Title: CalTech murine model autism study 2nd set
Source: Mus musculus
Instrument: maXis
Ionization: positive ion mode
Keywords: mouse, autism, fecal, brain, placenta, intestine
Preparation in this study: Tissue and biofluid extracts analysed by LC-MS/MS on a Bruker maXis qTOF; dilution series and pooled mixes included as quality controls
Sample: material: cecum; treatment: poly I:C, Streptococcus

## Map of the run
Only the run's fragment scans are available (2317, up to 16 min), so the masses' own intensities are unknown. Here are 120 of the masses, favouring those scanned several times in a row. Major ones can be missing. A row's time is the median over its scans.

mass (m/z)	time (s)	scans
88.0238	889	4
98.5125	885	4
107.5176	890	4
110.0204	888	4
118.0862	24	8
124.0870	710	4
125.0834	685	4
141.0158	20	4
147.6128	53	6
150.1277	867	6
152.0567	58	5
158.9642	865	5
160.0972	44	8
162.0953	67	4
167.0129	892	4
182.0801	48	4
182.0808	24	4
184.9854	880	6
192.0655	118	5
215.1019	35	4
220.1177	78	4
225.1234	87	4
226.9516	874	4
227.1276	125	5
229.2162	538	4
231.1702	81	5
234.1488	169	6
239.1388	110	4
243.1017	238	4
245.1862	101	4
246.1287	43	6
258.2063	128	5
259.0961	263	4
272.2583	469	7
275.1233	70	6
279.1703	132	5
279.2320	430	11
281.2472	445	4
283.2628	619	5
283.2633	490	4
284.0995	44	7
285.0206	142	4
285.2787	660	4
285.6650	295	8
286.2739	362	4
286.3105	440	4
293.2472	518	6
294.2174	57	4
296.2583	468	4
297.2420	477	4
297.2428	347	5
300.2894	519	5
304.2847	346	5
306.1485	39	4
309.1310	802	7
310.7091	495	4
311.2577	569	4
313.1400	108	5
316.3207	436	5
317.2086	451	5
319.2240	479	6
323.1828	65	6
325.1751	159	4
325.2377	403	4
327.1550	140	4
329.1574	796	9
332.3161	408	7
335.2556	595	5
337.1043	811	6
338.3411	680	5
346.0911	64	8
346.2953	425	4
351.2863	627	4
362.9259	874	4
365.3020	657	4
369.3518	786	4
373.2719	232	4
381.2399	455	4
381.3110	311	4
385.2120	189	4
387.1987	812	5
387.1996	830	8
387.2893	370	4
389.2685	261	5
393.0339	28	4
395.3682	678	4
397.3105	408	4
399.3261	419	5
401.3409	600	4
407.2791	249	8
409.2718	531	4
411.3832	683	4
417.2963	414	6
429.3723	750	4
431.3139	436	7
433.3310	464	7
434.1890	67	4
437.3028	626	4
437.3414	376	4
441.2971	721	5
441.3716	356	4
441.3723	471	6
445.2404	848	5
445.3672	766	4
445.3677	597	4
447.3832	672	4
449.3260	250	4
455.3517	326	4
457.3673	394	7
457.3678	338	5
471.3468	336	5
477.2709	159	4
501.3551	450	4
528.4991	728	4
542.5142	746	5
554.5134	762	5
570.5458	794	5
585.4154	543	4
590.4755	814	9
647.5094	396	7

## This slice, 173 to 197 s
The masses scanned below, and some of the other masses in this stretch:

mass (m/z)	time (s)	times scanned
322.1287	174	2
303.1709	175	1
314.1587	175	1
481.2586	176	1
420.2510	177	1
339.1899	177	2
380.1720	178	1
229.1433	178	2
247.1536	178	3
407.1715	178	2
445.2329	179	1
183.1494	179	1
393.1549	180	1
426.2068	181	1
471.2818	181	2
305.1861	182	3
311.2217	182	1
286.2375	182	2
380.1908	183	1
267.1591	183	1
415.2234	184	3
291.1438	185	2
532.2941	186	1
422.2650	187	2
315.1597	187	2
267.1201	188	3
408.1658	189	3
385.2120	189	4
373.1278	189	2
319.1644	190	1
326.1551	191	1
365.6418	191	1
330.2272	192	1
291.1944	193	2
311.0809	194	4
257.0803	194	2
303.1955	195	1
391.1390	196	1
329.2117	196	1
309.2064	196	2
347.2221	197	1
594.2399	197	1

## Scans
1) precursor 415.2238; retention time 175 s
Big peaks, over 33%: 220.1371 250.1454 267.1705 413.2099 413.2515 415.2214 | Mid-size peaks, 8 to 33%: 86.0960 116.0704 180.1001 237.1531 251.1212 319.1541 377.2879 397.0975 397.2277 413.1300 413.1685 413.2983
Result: Best ion formula, uncertain: C23H31N2O5+. This scan alone may not settle the call.

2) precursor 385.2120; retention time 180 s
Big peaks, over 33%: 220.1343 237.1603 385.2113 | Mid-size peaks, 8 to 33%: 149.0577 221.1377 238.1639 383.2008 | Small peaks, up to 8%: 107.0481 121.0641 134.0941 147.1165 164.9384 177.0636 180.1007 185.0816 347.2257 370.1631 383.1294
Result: Best ion formula, uncertain: C22H29N2O4+. (p = 0.60).
Fragment ions:
385.2113 = C22H29N2O4+ (precursor)
237.1603 = C13H21N2O2+
220.1343 = C13H18NO2+
185.0816 = C9H13O4+
180.1007 = C10H14NO2+
147.1165 = C11H15+
121.0641 = C8H9O+
107.0481 = C7H7O+

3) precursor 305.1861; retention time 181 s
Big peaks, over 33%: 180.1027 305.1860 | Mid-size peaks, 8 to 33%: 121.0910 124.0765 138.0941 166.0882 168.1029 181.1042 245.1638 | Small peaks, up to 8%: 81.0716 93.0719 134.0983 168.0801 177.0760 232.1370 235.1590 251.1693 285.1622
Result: Precursor loses C2H4O2 to 245.1638. Low-mass fragments fit 124.0765 C7H10NO+. Ranked ion formulas (unconfirmed): C17H25N2O3+, score 0.17.

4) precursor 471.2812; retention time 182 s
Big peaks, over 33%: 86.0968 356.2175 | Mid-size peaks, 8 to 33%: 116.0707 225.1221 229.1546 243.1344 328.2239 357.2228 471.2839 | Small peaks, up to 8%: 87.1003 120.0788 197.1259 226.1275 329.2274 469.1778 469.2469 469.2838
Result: C22H39N4O7+; most likely C22H38N4O7 as [M+H]+. No structure assigned. (p = 0.95).
Fragment ions:
471.2839 = C22H39N4O7+ (precursor)
356.2175 = C17H30N3O5+
328.2239 = C16H30N3O4+
243.1344 = C11H19N2O4+
229.1546 = C11H21N2O3+
225.1221 = C11H17N2O3+
197.1259 = C5H17N4O4+
116.0707 = C5H10NO2+
86.0968 = C5H12N+

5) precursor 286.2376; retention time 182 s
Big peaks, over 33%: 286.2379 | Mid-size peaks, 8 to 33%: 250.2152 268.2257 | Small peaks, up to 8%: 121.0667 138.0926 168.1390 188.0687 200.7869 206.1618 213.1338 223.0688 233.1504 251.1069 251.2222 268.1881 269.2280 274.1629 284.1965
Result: C16H32NO3+; most likely C16H31NO3 as [M+H]+. No structure assigned. (p = 0.83).
Fragment ions:
286.2379 = C16H32NO3+ (precursor)
268.2257 = C16H30NO2+ (loss of H2O)
250.2152 = C16H28NO+ (loss of 2 H2O)
168.1390 = C10H18NO+

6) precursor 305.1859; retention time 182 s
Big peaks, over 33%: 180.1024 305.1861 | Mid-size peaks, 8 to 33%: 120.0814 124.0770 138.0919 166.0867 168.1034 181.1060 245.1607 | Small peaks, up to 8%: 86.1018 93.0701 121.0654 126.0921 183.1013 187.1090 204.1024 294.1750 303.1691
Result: The ion is C17H25N2O3+. (p = 0.98).
Fragment ions:
305.1861 = C17H25N2O3+ (precursor)
204.1024 = C12H14NO2+
187.1090 = C8H15N2O3+
183.1013 = C10H15O3+
180.1024 = C10H14NO2+
166.0867 = C9H12NO2+
138.0919 = C8H12NO+
126.0921 = C7H12NO+
121.0654 = C8H9O+
120.0814 = C8H10N+
93.0701 = C7H9+

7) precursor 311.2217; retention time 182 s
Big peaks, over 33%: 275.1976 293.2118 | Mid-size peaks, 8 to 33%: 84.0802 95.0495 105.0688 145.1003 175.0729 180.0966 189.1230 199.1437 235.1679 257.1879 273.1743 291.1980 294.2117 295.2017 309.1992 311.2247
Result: Precursor loses H2O to 293.2118, 3 H2O to 257.1879. Low-mass fragments fit 84.0802 C5H10N+.

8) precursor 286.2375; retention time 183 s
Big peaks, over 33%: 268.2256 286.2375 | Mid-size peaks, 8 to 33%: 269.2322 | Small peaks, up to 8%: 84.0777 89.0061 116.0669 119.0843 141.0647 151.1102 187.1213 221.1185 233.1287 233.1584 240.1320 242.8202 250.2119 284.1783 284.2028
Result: C16H32NO3+; most likely C16H31NO3 as [M+H]+. No structure assigned. (p = 0.83).
Fragment ions:
286.2375 = C16H32NO3+ (precursor)
268.2256 = C16H30NO2+ (loss of H2O)
119.0843 = C9H11+

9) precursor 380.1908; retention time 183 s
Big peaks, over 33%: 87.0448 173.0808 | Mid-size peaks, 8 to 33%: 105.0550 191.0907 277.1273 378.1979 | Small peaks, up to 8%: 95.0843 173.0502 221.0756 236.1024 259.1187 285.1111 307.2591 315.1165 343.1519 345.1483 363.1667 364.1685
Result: Low-mass fragments fit 105.0550 C4H9O3+, 87.0448 C4H7O2+.

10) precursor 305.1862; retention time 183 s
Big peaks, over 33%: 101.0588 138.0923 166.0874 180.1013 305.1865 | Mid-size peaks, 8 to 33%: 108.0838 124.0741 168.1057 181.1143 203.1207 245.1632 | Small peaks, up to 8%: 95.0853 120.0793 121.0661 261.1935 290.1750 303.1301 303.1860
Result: The ion is C17H25N2O3+. This scan alone may not settle the call. (p = 0.96).
Fragment ions:
305.1865 = C17H25N2O3+ (precursor)
245.1632 = C15H21N2O+ (loss of C2H4O2)
180.1013 = C10H14NO2+
166.0874 = C9H12NO2+
138.0923 = C8H12NO+
101.0588 = C5H9O2+
95.0853 = C7H11+

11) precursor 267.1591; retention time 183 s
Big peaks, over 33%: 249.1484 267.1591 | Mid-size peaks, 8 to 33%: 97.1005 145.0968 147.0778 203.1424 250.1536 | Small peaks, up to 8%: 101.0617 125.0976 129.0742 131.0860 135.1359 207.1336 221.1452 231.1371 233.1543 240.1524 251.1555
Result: C15H23O4+; most likely C15H22O4 as [M+H]+. No structure assigned.

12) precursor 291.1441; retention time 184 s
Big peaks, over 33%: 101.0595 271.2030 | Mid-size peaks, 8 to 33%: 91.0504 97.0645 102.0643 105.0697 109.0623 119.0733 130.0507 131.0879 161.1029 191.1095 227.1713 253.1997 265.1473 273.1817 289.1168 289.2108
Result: Best ion formula, uncertain: C13H23O7+. Another ion of the same compound would help confirm this.

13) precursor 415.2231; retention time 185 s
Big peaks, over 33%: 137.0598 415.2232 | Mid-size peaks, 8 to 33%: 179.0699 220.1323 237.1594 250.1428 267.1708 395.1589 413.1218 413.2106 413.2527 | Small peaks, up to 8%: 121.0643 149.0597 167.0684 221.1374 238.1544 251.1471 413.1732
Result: Best ion formula, uncertain: C23H31N2O5+. (p = 0.60).
Fragment ions:
415.2232 = C23H31N2O5+ (precursor)
267.1708 = C14H23N2O3+
250.1428 = C14H20NO3+
238.1544 = C14H22O3+•
237.1594 = C13H21N2O2+
220.1323 = C13H18NO2+
179.0699 = C10H11O3+
149.0597 = C9H9O2+
137.0598 = C8H9O2+
121.0643 = C8H9O+

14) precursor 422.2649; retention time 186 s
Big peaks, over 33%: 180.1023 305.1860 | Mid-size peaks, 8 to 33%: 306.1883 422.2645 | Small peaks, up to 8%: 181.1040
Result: Best ion formula, uncertain: C22H36N3O5+. (p = 0.78).
Ranked candidates for C22H32N2O5 [M+NH4]+:
COC(=O)C(Cc1ccccc1)NC(=O)C1CCC(NC(=O)OC(C)(C)C)CC1 (in silico) 10%
COC(=O)C(Cc1ccccc1)NC(=O)C1(NC(=O)OC(C)(C)C)CCCCC1 8%
COC(=O)C(Cc1ccccc1)NC(=O)CC1CCN(C(=O)OC(C)(C)C)CC1 3%
other 79%
Fragment ions:
422.2645 = C22H36N3O5+ (precursor)
305.1860 = C17H25N2O3+
180.1023 = C10H14NO2+

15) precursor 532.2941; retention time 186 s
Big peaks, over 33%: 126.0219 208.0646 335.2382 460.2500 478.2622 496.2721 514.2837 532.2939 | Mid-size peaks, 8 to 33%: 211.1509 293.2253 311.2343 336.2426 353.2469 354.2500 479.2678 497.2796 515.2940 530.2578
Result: C26H46NO8S+; most likely C26H45NO8S as [M+H]+. No structure assigned. (p = 0.93). Likely class: Steroids and steroid derivatives.
Fragment ions:
532.2939 = C26H46NO8S+ (precursor)
515.2940 = C26H45NO7S+•
514.2837 = C26H44NO7S+ (loss of H2O)
497.2796 = C26H43NO6S+•
496.2721 = C26H42NO6S+ (loss of 2 H2O)
478.2622 = C26H40NO5S+ (loss of 3 H2O)
460.2500 = C26H38NO4S+
354.2500 = C16H36NO7+
353.2469 = C24H33O2+
211.1509 = C13H23S+
208.0646 = C7H14NO4S+
126.0219 = C2H8NO3S+

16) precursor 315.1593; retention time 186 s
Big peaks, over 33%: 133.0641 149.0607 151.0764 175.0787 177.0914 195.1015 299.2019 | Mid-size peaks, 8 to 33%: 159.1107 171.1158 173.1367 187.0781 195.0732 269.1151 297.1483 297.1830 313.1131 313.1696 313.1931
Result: C19H23O4+; most likely C19H22O4 as [M+H]+. No structure assigned.

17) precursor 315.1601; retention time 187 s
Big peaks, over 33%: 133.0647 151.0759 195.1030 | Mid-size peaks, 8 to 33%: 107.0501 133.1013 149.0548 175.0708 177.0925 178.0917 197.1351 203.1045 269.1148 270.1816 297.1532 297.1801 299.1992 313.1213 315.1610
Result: C19H23O4+; most likely C19H22O4 as [M+H]+. No structure assigned.

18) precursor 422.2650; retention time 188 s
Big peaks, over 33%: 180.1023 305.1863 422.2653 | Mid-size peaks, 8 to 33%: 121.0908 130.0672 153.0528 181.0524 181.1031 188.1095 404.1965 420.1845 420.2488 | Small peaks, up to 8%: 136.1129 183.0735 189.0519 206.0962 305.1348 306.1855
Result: Best ion formula, uncertain: C22H36N3O5+. This scan alone may not settle the call. (p = 0.76).
Ranked candidates for C22H32N2O5 [M+NH4]+:
COC(=O)C(Cc1ccccc1)NC(=O)C1CCC(NC(=O)OC(C)(C)C)CC1 (in silico) 7%
COC(=O)C(Cc1ccccc1)NC(=O)C1(NC(=O)OC(C)(C)C)CCCCC1 6%
other 87%
Fragment ions:
422.2653 = C22H36N3O5+ (precursor)
306.1855 = C21H24NO+
305.1863 = C17H25N2O3+
206.0962 = C15H12N+
189.0519 = C6H9N2O5+
180.1023 = C10H14NO2+
136.1129 = C9H14N+

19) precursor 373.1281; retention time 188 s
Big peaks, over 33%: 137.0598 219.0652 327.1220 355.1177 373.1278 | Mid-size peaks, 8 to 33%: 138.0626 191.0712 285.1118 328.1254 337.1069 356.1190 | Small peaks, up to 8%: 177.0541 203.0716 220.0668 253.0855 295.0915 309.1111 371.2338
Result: C20H21O7+; most likely C20H20O7 as [M+H]+. No structure assigned. (p = 0.84).
Fragment ions:
373.1278 = C20H21O7+ (precursor)
355.1177 = C20H19O6+ (loss of H2O)
337.1069 = C20H17O5+ (loss of 2 H2O)
327.1220 = C19H19O5+ (loss of CH2O2)
309.1111 = C19H17O4+ (loss of CH2O2 + H2O)
285.1118 = C17H17O4+ (loss of C3H4O3)
253.0855 = C16H13O3+
219.0652 = C12H11O4+
203.0716 = C12H11O3+
191.0712 = C11H11O3+
177.0541 = C10H9O3+
137.0598 = C8H9O2+

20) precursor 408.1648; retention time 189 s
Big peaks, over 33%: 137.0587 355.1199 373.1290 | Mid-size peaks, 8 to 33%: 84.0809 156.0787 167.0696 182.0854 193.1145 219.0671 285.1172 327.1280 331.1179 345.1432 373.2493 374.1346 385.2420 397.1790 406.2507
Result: Best ion formula, uncertain: C20H26NO8+. (p = 0.88).
Fragment ions:
373.1290 = C20H21O7+ (loss of H2O + NH3)
355.1199 = C20H19O6+ (loss of 2 H2O + NH3)
345.1432 = C15H23NO8+•
331.1179 = C18H19O6+ (loss of C2H7NO2)
219.0671 = C15H9NO+•
167.0696 = C9H11O3+
137.0587 = C8H9O2+

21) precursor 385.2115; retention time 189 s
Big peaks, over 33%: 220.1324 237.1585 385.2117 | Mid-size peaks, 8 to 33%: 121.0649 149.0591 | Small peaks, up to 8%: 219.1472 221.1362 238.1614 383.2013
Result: The ion is C22H29N2O4+. (p = 0.99).
Fragment ions:
385.2117 = C22H29N2O4+ (precursor)
237.1585 = C13H21N2O2+
220.1324 = C13H18NO2+
149.0591 = C9H9O2+
121.0649 = C8H9O+

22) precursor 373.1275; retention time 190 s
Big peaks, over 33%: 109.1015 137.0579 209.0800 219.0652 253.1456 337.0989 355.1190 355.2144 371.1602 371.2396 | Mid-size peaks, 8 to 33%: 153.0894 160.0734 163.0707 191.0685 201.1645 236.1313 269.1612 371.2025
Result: Low-mass fragments fit 109.1015 C8H13+.

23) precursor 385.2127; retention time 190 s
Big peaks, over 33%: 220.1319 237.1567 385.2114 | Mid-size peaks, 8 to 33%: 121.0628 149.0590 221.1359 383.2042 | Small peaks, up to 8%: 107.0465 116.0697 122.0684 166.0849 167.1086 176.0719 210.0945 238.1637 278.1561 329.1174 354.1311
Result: Best ion formula, uncertain: C22H29N2O4+. This scan alone may not settle the call. (p = 0.81).
Fragment ions:
385.2114 = C22H29N2O4+ (precursor)
278.1561 = C19H20NO+
220.1319 = C13H18NO2+
166.0849 = C9H12NO2+
149.0590 = C9H9O2+
116.0697 = C5H10NO2+

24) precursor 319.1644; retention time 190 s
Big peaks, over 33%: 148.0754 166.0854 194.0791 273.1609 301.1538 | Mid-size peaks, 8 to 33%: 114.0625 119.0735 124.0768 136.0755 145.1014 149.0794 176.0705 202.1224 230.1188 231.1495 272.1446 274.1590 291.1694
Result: Precursor loses H2O to 301.1538, CO to 291.1694. Low-mass fragments fit 145.1014 C11H13+, 124.0768 C7H10NO+.

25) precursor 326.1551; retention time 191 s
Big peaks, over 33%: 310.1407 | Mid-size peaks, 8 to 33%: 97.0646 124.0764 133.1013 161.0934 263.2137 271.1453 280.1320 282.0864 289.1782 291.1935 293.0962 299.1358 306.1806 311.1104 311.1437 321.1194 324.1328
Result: Low-mass fragments fit 133.1013 C10H13+, 124.0764 C7H10NO+.

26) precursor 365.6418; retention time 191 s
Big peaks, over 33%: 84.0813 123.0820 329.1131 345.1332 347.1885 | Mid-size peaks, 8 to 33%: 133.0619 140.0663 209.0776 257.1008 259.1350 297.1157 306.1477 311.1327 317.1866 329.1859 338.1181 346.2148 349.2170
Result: Low-mass fragments fit 84.0813 C5H10N+.

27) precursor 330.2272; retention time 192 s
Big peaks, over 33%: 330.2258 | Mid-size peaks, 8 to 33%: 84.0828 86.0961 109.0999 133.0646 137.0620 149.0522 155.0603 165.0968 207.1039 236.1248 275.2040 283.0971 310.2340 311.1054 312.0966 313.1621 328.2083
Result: Best ion formula, uncertain: C17H32NO5+. This spectrum alone may not be enough to confirm it. Some main peaks are unassigned, so the spectrum may be mixed.

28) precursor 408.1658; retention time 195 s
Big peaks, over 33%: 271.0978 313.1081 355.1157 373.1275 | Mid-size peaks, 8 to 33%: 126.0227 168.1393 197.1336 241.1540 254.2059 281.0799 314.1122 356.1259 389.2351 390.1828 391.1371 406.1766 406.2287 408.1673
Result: Best ion formula, uncertain: C20H26NO8+. (p = 0.84).
Fragment ions:
408.1673 = C20H26NO8+ (precursor)
391.1371 = C20H23O8+ (loss of NH3)
373.1275 = C20H21O7+ (loss of H2O + NH3)
356.1259 = C20H20O6+•
355.1157 = C20H19O6+ (loss of 2 H2O + NH3)
313.1081 = C18H17O5+
281.0799 = C17H13O4+
271.0978 = C16H15O4+
197.1336 = C15H17+
168.1393 = C10H18NO+

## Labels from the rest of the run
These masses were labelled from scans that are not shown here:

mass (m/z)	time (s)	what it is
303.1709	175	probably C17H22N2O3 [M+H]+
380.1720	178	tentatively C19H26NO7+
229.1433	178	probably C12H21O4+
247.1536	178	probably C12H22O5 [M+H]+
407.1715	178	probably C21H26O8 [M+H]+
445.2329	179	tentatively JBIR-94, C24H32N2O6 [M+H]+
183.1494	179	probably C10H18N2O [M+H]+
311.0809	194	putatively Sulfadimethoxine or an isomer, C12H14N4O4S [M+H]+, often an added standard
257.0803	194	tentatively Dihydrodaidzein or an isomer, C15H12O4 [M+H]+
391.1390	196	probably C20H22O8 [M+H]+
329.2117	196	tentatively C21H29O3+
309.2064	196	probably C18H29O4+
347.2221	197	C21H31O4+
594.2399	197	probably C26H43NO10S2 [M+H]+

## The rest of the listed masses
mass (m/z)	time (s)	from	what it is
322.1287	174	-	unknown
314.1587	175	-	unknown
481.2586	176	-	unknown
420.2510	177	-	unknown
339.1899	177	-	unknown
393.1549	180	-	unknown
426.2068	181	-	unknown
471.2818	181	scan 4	probably C22H38N4O7 [M+H]+
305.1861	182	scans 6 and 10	C17H25N2O3+
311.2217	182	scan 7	unknown
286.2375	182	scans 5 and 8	probably C16H31NO3 [M+H]+
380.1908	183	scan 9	unknown
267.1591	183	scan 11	probably C15H22O4 [M+H]+
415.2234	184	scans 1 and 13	tentatively C23H31N2O5+
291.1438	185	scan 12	tentatively C13H23O7+
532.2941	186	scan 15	probably C26H45NO8S [M+H]+
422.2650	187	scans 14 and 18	tentatively C22H36N3O5+
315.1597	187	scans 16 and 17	probably C19H22O4 [M+H]+
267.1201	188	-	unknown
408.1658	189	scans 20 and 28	tentatively C20H26NO8+
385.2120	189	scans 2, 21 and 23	tentatively C22H29N2O4+
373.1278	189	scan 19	probably C20H20O7 [M+H]+
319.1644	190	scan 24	unknown
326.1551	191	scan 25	unknown
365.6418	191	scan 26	unknown
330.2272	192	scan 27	tentatively C17H32NO5+ (the spectrum may be mixed)
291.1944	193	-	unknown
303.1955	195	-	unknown